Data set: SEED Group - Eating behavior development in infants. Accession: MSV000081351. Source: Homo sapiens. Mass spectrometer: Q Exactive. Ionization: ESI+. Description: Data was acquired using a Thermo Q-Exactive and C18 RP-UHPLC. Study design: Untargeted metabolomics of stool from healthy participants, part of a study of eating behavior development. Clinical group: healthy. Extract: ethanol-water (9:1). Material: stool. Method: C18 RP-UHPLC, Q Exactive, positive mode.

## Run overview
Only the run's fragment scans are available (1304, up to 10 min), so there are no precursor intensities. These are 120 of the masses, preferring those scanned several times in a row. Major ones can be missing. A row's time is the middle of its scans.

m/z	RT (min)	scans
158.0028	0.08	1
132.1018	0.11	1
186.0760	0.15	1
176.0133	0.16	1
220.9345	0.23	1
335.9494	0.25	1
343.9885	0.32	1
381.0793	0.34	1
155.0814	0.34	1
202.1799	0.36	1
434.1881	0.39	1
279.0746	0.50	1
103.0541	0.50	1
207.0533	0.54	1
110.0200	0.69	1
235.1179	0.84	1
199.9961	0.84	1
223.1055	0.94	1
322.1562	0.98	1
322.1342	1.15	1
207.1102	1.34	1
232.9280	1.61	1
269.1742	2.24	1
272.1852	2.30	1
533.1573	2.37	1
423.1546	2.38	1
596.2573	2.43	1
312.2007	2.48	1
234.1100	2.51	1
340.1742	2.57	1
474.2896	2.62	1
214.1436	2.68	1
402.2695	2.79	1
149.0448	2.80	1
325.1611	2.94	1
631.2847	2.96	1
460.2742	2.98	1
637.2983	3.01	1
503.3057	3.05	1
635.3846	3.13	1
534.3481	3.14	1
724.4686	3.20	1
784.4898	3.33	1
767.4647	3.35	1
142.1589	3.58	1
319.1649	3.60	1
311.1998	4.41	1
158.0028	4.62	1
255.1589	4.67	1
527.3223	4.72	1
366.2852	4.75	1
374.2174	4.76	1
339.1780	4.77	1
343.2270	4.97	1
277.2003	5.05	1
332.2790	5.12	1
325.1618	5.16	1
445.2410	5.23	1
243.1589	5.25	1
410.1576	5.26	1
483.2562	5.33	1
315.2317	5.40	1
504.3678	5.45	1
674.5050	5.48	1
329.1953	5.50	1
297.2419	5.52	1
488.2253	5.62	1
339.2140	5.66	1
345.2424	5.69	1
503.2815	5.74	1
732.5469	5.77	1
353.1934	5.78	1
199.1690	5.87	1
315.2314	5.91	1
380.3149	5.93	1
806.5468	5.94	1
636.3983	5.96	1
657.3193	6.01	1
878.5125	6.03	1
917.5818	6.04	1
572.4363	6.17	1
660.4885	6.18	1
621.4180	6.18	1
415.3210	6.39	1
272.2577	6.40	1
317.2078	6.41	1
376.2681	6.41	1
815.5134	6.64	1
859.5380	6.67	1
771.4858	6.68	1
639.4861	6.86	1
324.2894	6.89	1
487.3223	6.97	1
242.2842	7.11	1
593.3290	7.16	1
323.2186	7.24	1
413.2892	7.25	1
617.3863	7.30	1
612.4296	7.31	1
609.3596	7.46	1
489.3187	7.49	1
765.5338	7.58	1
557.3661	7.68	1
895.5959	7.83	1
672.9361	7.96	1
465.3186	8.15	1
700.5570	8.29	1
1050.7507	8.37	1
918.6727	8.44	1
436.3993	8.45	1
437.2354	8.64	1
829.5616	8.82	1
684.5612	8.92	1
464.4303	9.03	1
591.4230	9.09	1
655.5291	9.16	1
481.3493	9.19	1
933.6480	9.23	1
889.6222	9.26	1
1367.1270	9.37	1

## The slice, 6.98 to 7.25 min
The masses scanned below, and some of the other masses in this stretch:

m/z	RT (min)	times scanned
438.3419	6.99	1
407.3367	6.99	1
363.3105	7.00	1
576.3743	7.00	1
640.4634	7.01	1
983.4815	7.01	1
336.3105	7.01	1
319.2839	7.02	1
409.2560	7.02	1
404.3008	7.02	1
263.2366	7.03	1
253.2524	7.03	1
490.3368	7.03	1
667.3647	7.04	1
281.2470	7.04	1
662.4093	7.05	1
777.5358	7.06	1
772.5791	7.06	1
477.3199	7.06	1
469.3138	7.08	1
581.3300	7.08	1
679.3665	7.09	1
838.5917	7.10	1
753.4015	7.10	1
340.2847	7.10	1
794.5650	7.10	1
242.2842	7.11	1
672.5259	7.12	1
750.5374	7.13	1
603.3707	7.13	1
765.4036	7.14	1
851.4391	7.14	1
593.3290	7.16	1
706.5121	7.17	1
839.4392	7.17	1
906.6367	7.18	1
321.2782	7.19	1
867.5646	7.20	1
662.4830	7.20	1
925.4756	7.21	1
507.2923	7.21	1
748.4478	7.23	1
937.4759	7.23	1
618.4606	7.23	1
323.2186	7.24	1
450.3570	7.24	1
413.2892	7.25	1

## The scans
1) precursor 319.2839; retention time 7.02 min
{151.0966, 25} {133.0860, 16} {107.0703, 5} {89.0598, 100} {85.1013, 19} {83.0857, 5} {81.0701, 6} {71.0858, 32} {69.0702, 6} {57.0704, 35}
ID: [M+H]+ of Triethylene Glycol Monododecyl Ether (C18H38O4); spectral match. CCCCCCCCCCCCOCCOCCOCCO The spectrum does not place double bonds or branches.
Peak formulas, by exact mass: 57.0704 C4H9+; 71.0858 C5H11+; 85.1013 C6H13+; 107.0703 C4H11O3+; 151.0966 C6H15O4+ loss of C12H24

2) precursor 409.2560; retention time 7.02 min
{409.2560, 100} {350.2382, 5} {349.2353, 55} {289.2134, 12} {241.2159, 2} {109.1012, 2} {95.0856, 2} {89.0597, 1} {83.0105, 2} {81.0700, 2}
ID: Ion C21H38NaO6+, likely [M+Na]+ of C21H38O6; structure open. Confidence 0.98.
Peak formulas, by exact mass: 95.0856 C7H11+; 289.2134 C17H30NaO2+ loss of C4H8O4; 349.2353 C19H34NaO4+ loss of C2H4O2; 409.2560 C21H38NaO6+ (precursor)

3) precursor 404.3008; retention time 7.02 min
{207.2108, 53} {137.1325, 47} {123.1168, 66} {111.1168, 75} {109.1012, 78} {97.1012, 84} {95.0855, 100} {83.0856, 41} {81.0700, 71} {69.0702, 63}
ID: Comes out with scan 2, and together they fit one molecule, C21H38O6, as [M+Na]+ there and [M+NH4]+ here. The ion is then C21H42NO6+.
Peak formulas, by exact mass: 69.0702 C5H9+; 81.0700 C6H9+; 83.0856 C6H11+; 95.0855 C7H11+; 97.1012 C7H13+; 109.1012 C8H13+; 111.1168 C8H15+; 123.1168 C9H15+; 137.1325 C10H17+; 207.2108 C15H27+ loss of C6H15NO6

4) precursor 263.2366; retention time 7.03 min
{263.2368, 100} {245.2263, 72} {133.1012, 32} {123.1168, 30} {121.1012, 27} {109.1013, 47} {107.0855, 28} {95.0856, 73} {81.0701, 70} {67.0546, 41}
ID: The ion is C18H31O+. Confidence 1.00.
Peak formulas, by exact mass: 67.0546 C5H7+ loss of C13H24O; 81.0701 C6H9+ loss of C12H22O; 95.0856 C7H11+ loss of C11H20O; 107.0855 C8H11+ loss of C10H20O; 109.1013 C8H13+ loss of C10H18O; 121.1012 C9H13+ loss of C9H18O; 123.1168 C9H15+ loss of C9H16O; 245.2263 C18H29+ loss of H2O; 263.2368 C18H31O+ (precursor)

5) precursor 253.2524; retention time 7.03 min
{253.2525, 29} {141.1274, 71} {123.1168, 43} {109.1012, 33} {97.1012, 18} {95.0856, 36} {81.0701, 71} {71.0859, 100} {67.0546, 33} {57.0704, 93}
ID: The ion is C17H33O+. Confidence 1.00.
Peak formulas, by exact mass: 57.0704 C4H9+ loss of C13H24O; 67.0546 C5H7+ loss of C12H26O; 71.0859 C5H11+ loss of C12H22O; 81.0701 C6H9+ loss of C11H24O; 95.0856 C7H11+ loss of C10H22O; 97.1012 C7H13+ loss of C10H20O; 109.1012 C8H13+ loss of C9H20O; 123.1168 C9H15+ loss of C8H18O; 141.1274 C9H17O+ loss of C8H16; 253.2525 C17H33O+ (precursor)

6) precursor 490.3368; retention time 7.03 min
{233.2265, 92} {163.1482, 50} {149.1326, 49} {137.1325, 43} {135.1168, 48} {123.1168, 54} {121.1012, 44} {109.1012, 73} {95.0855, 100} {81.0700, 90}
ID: Ion C25H48NO8+, likely [M+NH4]+ of C25H44O8; structure open. Confidence 0.98.
Peak formulas, by exact mass: 81.0700 C6H9+; 95.0855 C7H11+; 109.1012 C8H13+; 121.1012 C9H13+; 123.1168 C9H15+; 135.1168 C10H15+; 137.1325 C10H17+; 149.1326 C11H17+; 163.1482 C12H19+; 233.2265 C17H29+

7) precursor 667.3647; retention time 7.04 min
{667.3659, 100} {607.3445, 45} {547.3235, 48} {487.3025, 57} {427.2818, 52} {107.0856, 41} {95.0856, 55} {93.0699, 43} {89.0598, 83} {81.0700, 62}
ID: Losses from the precursor: C2H4O2 to 607.3445, C6H12O6 to 487.3025. Small ions: 107.0856 C8H11+, 95.0856 C7H11+, 93.0699 C7H9+, 89.0598 C4H9O2+, 81.0700 C6H9+. Possible markers: 89.0598 (polyethylene glycol unit). Ranked ion formulas (unconfirmed): C30H55N2O14+, score 0.19.

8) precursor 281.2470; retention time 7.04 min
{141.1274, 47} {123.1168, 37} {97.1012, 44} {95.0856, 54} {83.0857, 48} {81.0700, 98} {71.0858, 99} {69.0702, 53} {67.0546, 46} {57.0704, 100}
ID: The ion is C18H33O2+. Confidence 1.00.
Peak formulas, by exact mass: 57.0704 C4H9+; 67.0546 C5H7+; 69.0702 C5H9+; 71.0858 C5H11+; 81.0700 C6H9+; 83.0857 C6H11+ loss of C12H22O2; 95.0856 C7H11+ loss of C11H22O2; 97.1012 C7H13+ loss of C11H20O2; 123.1168 C9H15+ loss of C9H18O2; 141.1274 C9H17O+ loss of C9H16O

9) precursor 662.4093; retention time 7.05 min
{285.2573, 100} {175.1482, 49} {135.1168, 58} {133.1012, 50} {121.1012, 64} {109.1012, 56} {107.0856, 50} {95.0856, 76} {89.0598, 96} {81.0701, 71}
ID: Small ions: 135.1168 C10H15+, 121.1012 C9H13+, 109.1012 C8H13+, 107.0856 C8H11+, 95.0856 C7H11+, 89.0598 C4H9O2+, 81.0701 C6H9+. Possible markers: 89.0598 (polyethylene glycol unit). Ranked ion formulas (unconfirmed): C33H60NO12+, score 0.44.

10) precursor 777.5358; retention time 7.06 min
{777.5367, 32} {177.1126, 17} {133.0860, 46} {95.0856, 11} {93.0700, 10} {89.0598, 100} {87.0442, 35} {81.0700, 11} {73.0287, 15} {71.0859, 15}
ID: Tentative composition C39H78NaO13+. Another ion of the same compound would help confirm this. Confidence 0.51.
Peak formulas, by exact mass: 71.0859 C5H11+; 73.0287 C3H5O2+; 81.0700 C6H9+; 87.0442 C4H7O2+; 89.0598 C4H9O2+; 93.0700 C7H9+; 95.0856 C7H11+; 177.1126 C8H17O4+; 777.5367 C39H78NaO13+ (precursor)

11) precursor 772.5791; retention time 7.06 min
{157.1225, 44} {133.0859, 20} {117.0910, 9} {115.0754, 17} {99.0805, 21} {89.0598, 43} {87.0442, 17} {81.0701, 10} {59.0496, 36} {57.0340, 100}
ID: Tentative composition C39H82NO13+. Confidence 0.51.
Peak formulas, by exact mass: 57.0340 C3H5O+; 59.0496 C3H7O+; 81.0701 C6H9+; 87.0442 C4H7O2+; 89.0598 C4H9O2+; 99.0805 C6H11O+; 115.0754 C6H11O2+; 117.0910 C6H13O2+; 157.1225 C9H17O2+
Candidates for C39H78O13 [M+NH4]+, with the chance of each: 0.08 C=CCOC(C)COC(C)COC(C)COC(C)COC(C)COC(C)COC(C)COC(C)COC(C)COC(C)COC(C)COC(C)CO (in silico); 0.04 C=CCOCC(C)OCC(C)OCC(C)OCC(C)OCC(C)OCC(C)OCC(C)OCC(C)OCC(C)OCC(C)OCC(C)OCC(C)O (in silico); 0.88 not listed

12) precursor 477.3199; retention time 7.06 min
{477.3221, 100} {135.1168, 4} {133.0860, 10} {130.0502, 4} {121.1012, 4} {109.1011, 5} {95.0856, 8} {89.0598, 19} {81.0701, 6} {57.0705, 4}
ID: Small ions: 135.1168 C10H15+, 130.0502 C5H8NO3+, 121.1012 C9H13+, 109.1011 C8H13+, 95.0856 C7H11+, 89.0598 C4H9O2+, 81.0701 C6H9+, 57.0705 C4H9+. Possible markers: 89.0598 (polyethylene glycol unit).

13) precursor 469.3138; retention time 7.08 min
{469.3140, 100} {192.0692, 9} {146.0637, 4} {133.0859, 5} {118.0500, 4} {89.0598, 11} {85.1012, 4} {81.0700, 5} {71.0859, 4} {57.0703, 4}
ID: Small ions: 118.0500 C4H8NO3+, 89.0598 C4H9O2+, 85.1012 C6H13+, 81.0700 C6H9+, 71.0859 C5H11+, 57.0703 C4H9+. Possible markers: 89.0598 (polyethylene glycol unit).

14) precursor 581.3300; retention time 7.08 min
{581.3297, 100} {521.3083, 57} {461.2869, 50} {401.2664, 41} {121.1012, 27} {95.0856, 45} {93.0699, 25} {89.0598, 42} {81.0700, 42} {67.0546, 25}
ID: Tentative composition C29H50NaO10+. Another ion of the same compound would help confirm this. Confidence 0.66.
Peak formulas, by exact mass: 67.0546 C5H7+; 81.0700 C6H9+; 89.0598 C4H9O2+; 93.0699 C7H9+; 95.0856 C7H11+; 121.1012 C9H13+; 401.2664 C23H38NaO4+ loss of C6H12O6; 461.2869 C25H42NaO6+ loss of C4H8O4; 521.3083 C27H46NaO8+ loss of C2H4O2; 581.3297 C29H50NaO10+ (precursor)

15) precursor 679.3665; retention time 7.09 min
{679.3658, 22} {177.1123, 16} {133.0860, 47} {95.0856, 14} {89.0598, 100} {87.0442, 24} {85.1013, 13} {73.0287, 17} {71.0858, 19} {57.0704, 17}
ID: Small ions: 95.0856 C7H11+, 89.0598 C4H9O2+, 87.0442 C4H7O2+, 85.1013 C6H13+, 73.0287 C3H5O2+, 71.0858 C5H11+, 57.0704 C4H9+. Possible markers: 89.0598 (polyethylene glycol unit). Ranked ion formulas (unconfirmed): C29H60O15P+, score 0.12.

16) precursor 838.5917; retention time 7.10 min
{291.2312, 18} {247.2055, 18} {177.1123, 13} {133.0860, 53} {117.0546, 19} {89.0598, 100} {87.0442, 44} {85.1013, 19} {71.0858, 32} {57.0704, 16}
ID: Tentative composition C43H84NO14+. Confidence 0.68.
Peak formulas, by exact mass: 57.0704 C4H9+; 71.0858 C5H11+; 85.1013 C6H13+; 87.0442 C4H7O2+; 89.0598 C4H9O2+; 117.0546 C5H9O3+; 177.1123 C8H17O4+; 247.2055 C17H27O+; 291.2312 C19H31O2+

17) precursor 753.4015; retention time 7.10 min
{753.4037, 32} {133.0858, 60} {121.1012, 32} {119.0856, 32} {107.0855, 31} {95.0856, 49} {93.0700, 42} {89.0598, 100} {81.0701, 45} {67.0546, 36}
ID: C39H61O14+ fits the precursor's mass; [M+H]+ of C39H60O14. Structure not assigned.
Peak formulas, by exact mass: 67.0546 C5H7+; 81.0701 C6H9+; 89.0598 C4H9O2+; 93.0700 C7H9+; 95.0856 C7H11+; 107.0855 C8H11+; 119.0856 C9H11+; 121.1012 C9H13+; 753.4037 C39H61O14+ (precursor)

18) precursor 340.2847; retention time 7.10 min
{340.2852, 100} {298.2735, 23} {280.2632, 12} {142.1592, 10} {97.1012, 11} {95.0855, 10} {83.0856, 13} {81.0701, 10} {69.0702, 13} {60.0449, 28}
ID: Ion C20H38NO3+, likely [M+H]+ of C20H37NO3; structure open. Confidence 0.80.
Peak formulas, by exact mass: 60.0449 C2H6NO+; 69.0702 C5H9+; 81.0701 C6H9+; 83.0856 C6H11+; 95.0855 C7H11+; 97.1012 C7H13+; 142.1592 C9H20N+ loss of C11H18O3; 280.2632 C18H34NO+ loss of C2H4O2; 298.2735 C18H36NO2+ loss of C2H2O; 340.2852 C20H38NO3+ (precursor)

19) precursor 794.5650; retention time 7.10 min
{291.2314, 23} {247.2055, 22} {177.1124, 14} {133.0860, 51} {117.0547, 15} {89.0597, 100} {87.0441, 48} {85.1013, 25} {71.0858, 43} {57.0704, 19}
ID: Tentative composition C41H80NO13+. Confidence 0.55.
Peak formulas, by exact mass: 57.0704 C4H9+; 71.0858 C5H11+; 85.1013 C6H13+; 87.0441 C4H7O2+; 89.0597 C4H9O2+; 117.0547 C5H9O3+; 177.1124 C8H17O4+; 247.2055 C17H27O+; 291.2314 C19H31O2+

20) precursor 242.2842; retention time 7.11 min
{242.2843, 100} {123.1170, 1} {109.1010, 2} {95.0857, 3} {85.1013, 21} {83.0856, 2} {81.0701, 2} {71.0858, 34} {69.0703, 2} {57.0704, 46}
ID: The ion is C16H36N+. Confidence 1.00.
Peak formulas, by exact mass: 57.0704 C4H9+ loss of C12H27N; 69.0703 C5H9+; 71.0858 C5H11+ loss of C11H25N; 85.1013 C6H13+ loss of C10H23N; 242.2843 C16H36N+ (precursor)

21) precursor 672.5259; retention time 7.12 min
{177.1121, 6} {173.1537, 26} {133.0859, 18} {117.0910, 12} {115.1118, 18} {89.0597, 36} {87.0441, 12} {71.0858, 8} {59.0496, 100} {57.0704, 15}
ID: Ion C34H74NO11+, likely [M+NH4]+ of C34H70O11; structure open. Confidence 0.95. Likely class: Organooxygen compounds.
Peak formulas, by exact mass: 57.0704 C4H9+; 59.0496 C3H7O+; 71.0858 C5H11+; 87.0441 C4H7O2+; 89.0597 C4H9O2+; 115.1118 C7H15O+; 117.0910 C6H13O2+; 173.1537 C10H21O2+; 177.1121 C8H17O4+
Candidates for C34H70O11 [M+NH4]+, with the chance of each: 0.20 CCCCOC(C)COC(C)COC(C)COC(C)COC(C)COC(C)COC(C)COC(C)COC(C)COC(C)CO; 0.18 CCCCOCC(C)OCC(C)OCC(C)OCC(C)OCC(C)OCC(C)OCC(C)OCC(C)OCC(C)OCC(C)O (in silico); 0.62 not listed

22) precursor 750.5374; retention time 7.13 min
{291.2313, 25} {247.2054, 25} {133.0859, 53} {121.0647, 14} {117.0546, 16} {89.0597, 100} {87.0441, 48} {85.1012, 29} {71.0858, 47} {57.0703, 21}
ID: Small ions: 117.0546 C5H9O3+, 89.0597 C4H9O2+, 87.0441 C4H7O2+, 85.1012 C6H13+, 71.0858 C5H11+, 57.0703 C4H9+. Possible markers: 89.0597 (polyethylene glycol unit). Ranked ion formulas (unconfirmed): C39H76NO12+, score 0.30.

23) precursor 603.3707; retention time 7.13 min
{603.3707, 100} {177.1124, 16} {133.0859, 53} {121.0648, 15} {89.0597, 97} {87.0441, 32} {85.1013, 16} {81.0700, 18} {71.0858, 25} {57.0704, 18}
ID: Ion C29H56NaO11+, likely [M+Na]+ of C29H56O11; structure open. Another ion of the same compound would help confirm this. Confidence 0.74.
Peak formulas, by exact mass: 57.0704 C4H9+; 71.0858 C5H11+; 81.0700 C6H9+; 85.1013 C6H13+; 87.0441 C4H7O2+; 89.0597 C4H9O2+; 121.0648 C8H9O+; 177.1124 C8H17O4+; 603.3707 C29H56NaO11+ (precursor)

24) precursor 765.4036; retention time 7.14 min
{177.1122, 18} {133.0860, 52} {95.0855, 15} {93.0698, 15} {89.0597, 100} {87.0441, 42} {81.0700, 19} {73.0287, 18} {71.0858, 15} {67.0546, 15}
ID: Small ions: 95.0855 C7H11+, 93.0698 C7H9+, 89.0597 C4H9O2+, 87.0441 C4H7O2+, 81.0700 C6H9+, 73.0287 C3H5O2+, 71.0858 C5H11+, 67.0546 C5H7+. Possible markers: 89.0597 (polyethylene glycol unit).

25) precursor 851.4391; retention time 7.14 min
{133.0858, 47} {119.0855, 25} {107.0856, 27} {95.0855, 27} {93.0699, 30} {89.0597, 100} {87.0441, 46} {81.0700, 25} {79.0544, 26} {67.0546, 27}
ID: Small ions: 119.0855 C9H11+, 107.0856 C8H11+, 95.0855 C7H11+, 93.0699 C7H9+, 89.0597 C4H9O2+, 87.0441 C4H7O2+, 81.0700 C6H9+, 79.0544 C6H7+, 67.0546 C5H7+. Possible markers: 89.0597 (polyethylene glycol unit). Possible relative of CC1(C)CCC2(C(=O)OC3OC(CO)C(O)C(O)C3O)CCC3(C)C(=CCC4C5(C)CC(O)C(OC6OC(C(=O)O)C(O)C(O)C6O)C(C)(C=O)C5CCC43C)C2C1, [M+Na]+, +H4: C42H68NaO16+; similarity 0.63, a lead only.

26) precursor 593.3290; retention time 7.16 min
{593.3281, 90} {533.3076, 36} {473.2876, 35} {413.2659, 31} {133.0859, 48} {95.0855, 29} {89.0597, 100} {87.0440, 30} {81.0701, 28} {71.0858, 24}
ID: Losses from the precursor: C2H4O2 to 533.3076, C6H12O6 to 413.2659. Small ions: 95.0855 C7H11+, 89.0597 C4H9O2+, 87.0440 C4H7O2+, 81.0701 C6H9+, 71.0858 C5H11+. Possible markers: 89.0597 (polyethylene glycol unit). Ranked ion formulas (unconfirmed): C30H50NaO10+, score 0.22.

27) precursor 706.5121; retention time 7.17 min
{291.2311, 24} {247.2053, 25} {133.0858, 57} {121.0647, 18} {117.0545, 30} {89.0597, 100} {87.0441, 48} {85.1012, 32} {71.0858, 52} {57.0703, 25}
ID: Tentatively CCCCCCCCCc1ccc(OCCOCCOCCOCCOCCOCCOCCOCCOCCOCCOCC)cc1 or a related isomer (C37H68O11, [M+NH4]+). Confidence 0.52.
Peak formulas, by exact mass: 57.0703 C4H9+; 71.0858 C5H11+; 85.1012 C6H13+; 87.0441 C4H7O2+; 117.0545 C5H9O3+; 121.0647 C8H9O+; 247.2053 C17H27O+; 291.2311 C19H31O2+
Candidates for C37H68O11 [M+NH4]+, with the chance of each: 0.23 CCCCCCCCCc1ccc(OCCOCCOCCOCCOCCOCCOCCOCCOCCOCCOCC)cc1; 0.04 CCCCCCCCCCCc1ccc(OCCOCCOCCOCCOCCOCCOCCOCCOCCOCCO)cc1 (in silico); 0.73 not listed

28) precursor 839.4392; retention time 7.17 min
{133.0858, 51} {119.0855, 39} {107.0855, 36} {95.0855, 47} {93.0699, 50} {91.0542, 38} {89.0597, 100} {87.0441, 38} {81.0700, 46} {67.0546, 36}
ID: Small ions: 119.0855 C9H11+, 107.0855 C8H11+, 95.0855 C7H11+, 93.0699 C7H9+, 91.0542 C7H7+, 89.0597 C4H9O2+, 87.0441 C4H7O2+, 81.0700 C6H9+, 67.0546 C5H7+. Possible markers: 91.0542 (benzyl or tropylium), 89.0597 (polyethylene glycol unit).

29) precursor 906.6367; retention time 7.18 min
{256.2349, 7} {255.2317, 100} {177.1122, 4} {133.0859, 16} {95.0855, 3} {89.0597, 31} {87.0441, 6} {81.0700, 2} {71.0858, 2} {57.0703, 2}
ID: [M+NH4]+ of C44H88O17; probably CCCCCCCCCCCCCC(=O)OCCOCCOCCOCCOCCOCCOCCOCCOCCOCCOCCOCCOCCOCCOCCO or a near isomer. Confidence 0.76.
Peak formulas, by exact mass: 87.0441 C4H7O2+; 89.0597 C4H9O2+; 177.1122 C8H17O4+; 255.2317 C16H31O2+

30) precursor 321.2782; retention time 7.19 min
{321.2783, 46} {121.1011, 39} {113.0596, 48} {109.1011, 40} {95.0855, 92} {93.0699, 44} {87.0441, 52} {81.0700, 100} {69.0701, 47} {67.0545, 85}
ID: The ion is C21H37O2+. Confidence 1.00.
Peak formulas, by exact mass: 67.0545 C5H7+; 69.0701 C5H9+; 81.0700 C6H9+; 87.0441 C4H7O2+; 93.0699 C7H9+; 95.0855 C7H11+; 109.1011 C8H13+; 113.0596 C6H9O2+; 121.1011 C9H13+; 321.2783 C21H37O2+ (precursor)

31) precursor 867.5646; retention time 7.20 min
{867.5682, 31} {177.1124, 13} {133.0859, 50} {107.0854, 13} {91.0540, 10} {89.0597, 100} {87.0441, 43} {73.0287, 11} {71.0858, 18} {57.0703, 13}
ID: Tentatively CCCCCCCCCCCCCC(=O)OCCOCCOCCOCCOCCOCCOCCOCCOCCOCCOCCOCCOCCOCCO or a related isomer (C42H84O16, [M+Na]+). Another ion of the same compound would help confirm this. Confidence 0.69.
Peak formulas, by exact mass: 57.0703 C4H9+; 71.0858 C5H11+; 73.0287 C3H5O2+; 87.0441 C4H7O2+; 89.0597 C4H9O2+; 91.0540 C7H7+; 107.0854 C8H11+; 177.1124 C8H17O4+; 867.5682 C42H84NaO16+ (precursor)

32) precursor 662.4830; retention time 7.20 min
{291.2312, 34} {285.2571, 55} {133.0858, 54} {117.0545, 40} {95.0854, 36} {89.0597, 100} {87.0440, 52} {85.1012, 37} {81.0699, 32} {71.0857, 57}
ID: Tentative composition C35H68NO10+. Confidence 0.69.
Peak formulas, by exact mass: 71.0857 C5H11+; 81.0699 C6H9+; 85.1012 C6H13+; 87.0440 C4H7O2+; 95.0854 C7H11+; 117.0545 C5H9O3+; 285.2571 C21H33+; 291.2312 C19H31O2+

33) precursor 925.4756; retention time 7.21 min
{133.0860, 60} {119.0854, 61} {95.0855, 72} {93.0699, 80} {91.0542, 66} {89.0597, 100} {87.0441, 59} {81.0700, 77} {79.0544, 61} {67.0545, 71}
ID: Small ions: 119.0854 C9H11+, 95.0855 C7H11+, 93.0699 C7H9+, 91.0542 C7H7+, 89.0597 C4H9O2+, 87.0441 C4H7O2+, 81.0700 C6H9+, 79.0544 C6H7+, 67.0545 C5H7+. Possible markers: 91.0542 (benzyl or tropylium), 89.0597 (polyethylene glycol unit).

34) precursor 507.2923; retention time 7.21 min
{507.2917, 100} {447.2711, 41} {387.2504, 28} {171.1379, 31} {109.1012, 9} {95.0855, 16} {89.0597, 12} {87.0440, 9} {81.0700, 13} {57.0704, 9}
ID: Ion C26H44NaO8+, likely [M+Na]+ of C26H44O8; structure open. Confidence 0.96.
Peak formulas, by exact mass: 57.0704 C4H9+; 81.0700 C6H9+; 87.0440 C4H7O2+; 89.0597 C4H9O2+; 95.0855 C7H11+; 109.1012 C8H13+; 171.1379 C10H19O2+; 387.2504 C22H36NaO4+ loss of C4H8O4; 447.2711 C24H40NaO6+ loss of C2H4O2; 507.2917 C26H44NaO8+ (precursor)

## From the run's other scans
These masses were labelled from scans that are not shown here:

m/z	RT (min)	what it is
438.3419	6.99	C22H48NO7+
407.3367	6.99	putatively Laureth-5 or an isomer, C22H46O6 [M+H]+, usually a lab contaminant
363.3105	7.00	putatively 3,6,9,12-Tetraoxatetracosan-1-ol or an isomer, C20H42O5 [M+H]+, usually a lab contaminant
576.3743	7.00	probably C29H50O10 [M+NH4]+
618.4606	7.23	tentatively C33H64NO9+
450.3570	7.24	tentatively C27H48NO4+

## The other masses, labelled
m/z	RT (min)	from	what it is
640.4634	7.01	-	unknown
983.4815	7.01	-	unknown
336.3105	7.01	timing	probably [M+NH4]+ of the molecule that gives 319.2839 (putatively Triethylene Glycol Monododecyl Ether or an isomer), usually a lab contaminant
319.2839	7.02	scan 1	putatively Triethylene Glycol Monododecyl Ether or an isomer, C18H38O4 [M+H]+, usually a lab contaminant
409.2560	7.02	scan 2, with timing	probably [M+Na]+ of the molecule that gives 404.3008 (C21H38O6)
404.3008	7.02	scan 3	probably C21H38O6 [M+NH4]+
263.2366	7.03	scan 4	C18H31O+
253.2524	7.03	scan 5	C17H33O+
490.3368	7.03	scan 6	probably C25H44O8 [M+NH4]+
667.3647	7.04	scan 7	unknown
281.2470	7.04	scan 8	C18H33O2+
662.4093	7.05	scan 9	unknown
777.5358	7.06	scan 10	tentatively C39H78NaO13+
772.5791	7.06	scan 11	tentatively C39H82NO13+
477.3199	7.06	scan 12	unknown
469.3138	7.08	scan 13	unknown
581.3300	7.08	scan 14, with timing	probably [M+Na]+ of the molecule that gives 576.3743 (C29H50O10)
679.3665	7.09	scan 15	unknown
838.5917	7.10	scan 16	tentatively C43H84NO14+
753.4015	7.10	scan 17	probably C39H60O14 [M+H]+
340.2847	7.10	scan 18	probably C20H37NO3 [M+H]+
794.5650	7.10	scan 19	tentatively C41H80NO13+
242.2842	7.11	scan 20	C16H36N+
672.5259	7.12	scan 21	probably C34H70O11 [M+NH4]+
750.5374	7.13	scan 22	unknown
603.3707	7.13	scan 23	probably C29H56O11 [M+Na]+
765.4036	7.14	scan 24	unknown
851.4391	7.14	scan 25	unknown
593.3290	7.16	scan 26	unknown
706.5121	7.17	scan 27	tentatively CCCCCCCCCc1ccc(OCCOCCOCCOCCOCCOCCOCCOCCOCCOCCOCC)cc1 or an isomer, C37H68O11 [M+NH4]+, usually a lab contaminant
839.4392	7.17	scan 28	unknown
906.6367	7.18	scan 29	likely CCCCCCCCCCCCCC(=O)OCCOCCOCCOCCOCCOCCOCCOCCOCCOCCOCCOCCOCCOCCOCCO or an isomer, C44H88O17 [M+NH4]+, usually a lab contaminant
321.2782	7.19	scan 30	C21H37O2+
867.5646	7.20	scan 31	tentatively CCCCCCCCCCCCCC(=O)OCCOCCOCCOCCOCCOCCOCCOCCOCCOCCOCCOCCOCCOCCO or an isomer, C42H84O16 [M+Na]+, usually a lab contaminant
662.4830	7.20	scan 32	tentatively C35H68NO10+
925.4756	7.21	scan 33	unknown
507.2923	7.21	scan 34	probably C26H44O8 [M+Na]+
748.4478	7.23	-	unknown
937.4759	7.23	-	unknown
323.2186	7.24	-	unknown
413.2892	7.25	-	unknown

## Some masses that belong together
- At 7.00 min, 2 masses probably come from one molecule, C29H50O10: 576.3743 [M+NH4]+ and 581.3300 [M+Na]+.
- At 7.02 min, 2 masses probably come from one molecule, putatively Triethylene Glycol Monododecyl Ether or an isomer (C18H38O4), usually a lab contaminant: 319.2839 [M+H]+ and 336.3105 [M+NH4]+.
- At 7.02 min, 2 masses probably come from one molecule, C21H38O6: 404.3008 [M+NH4]+ and 409.2560 [M+Na]+.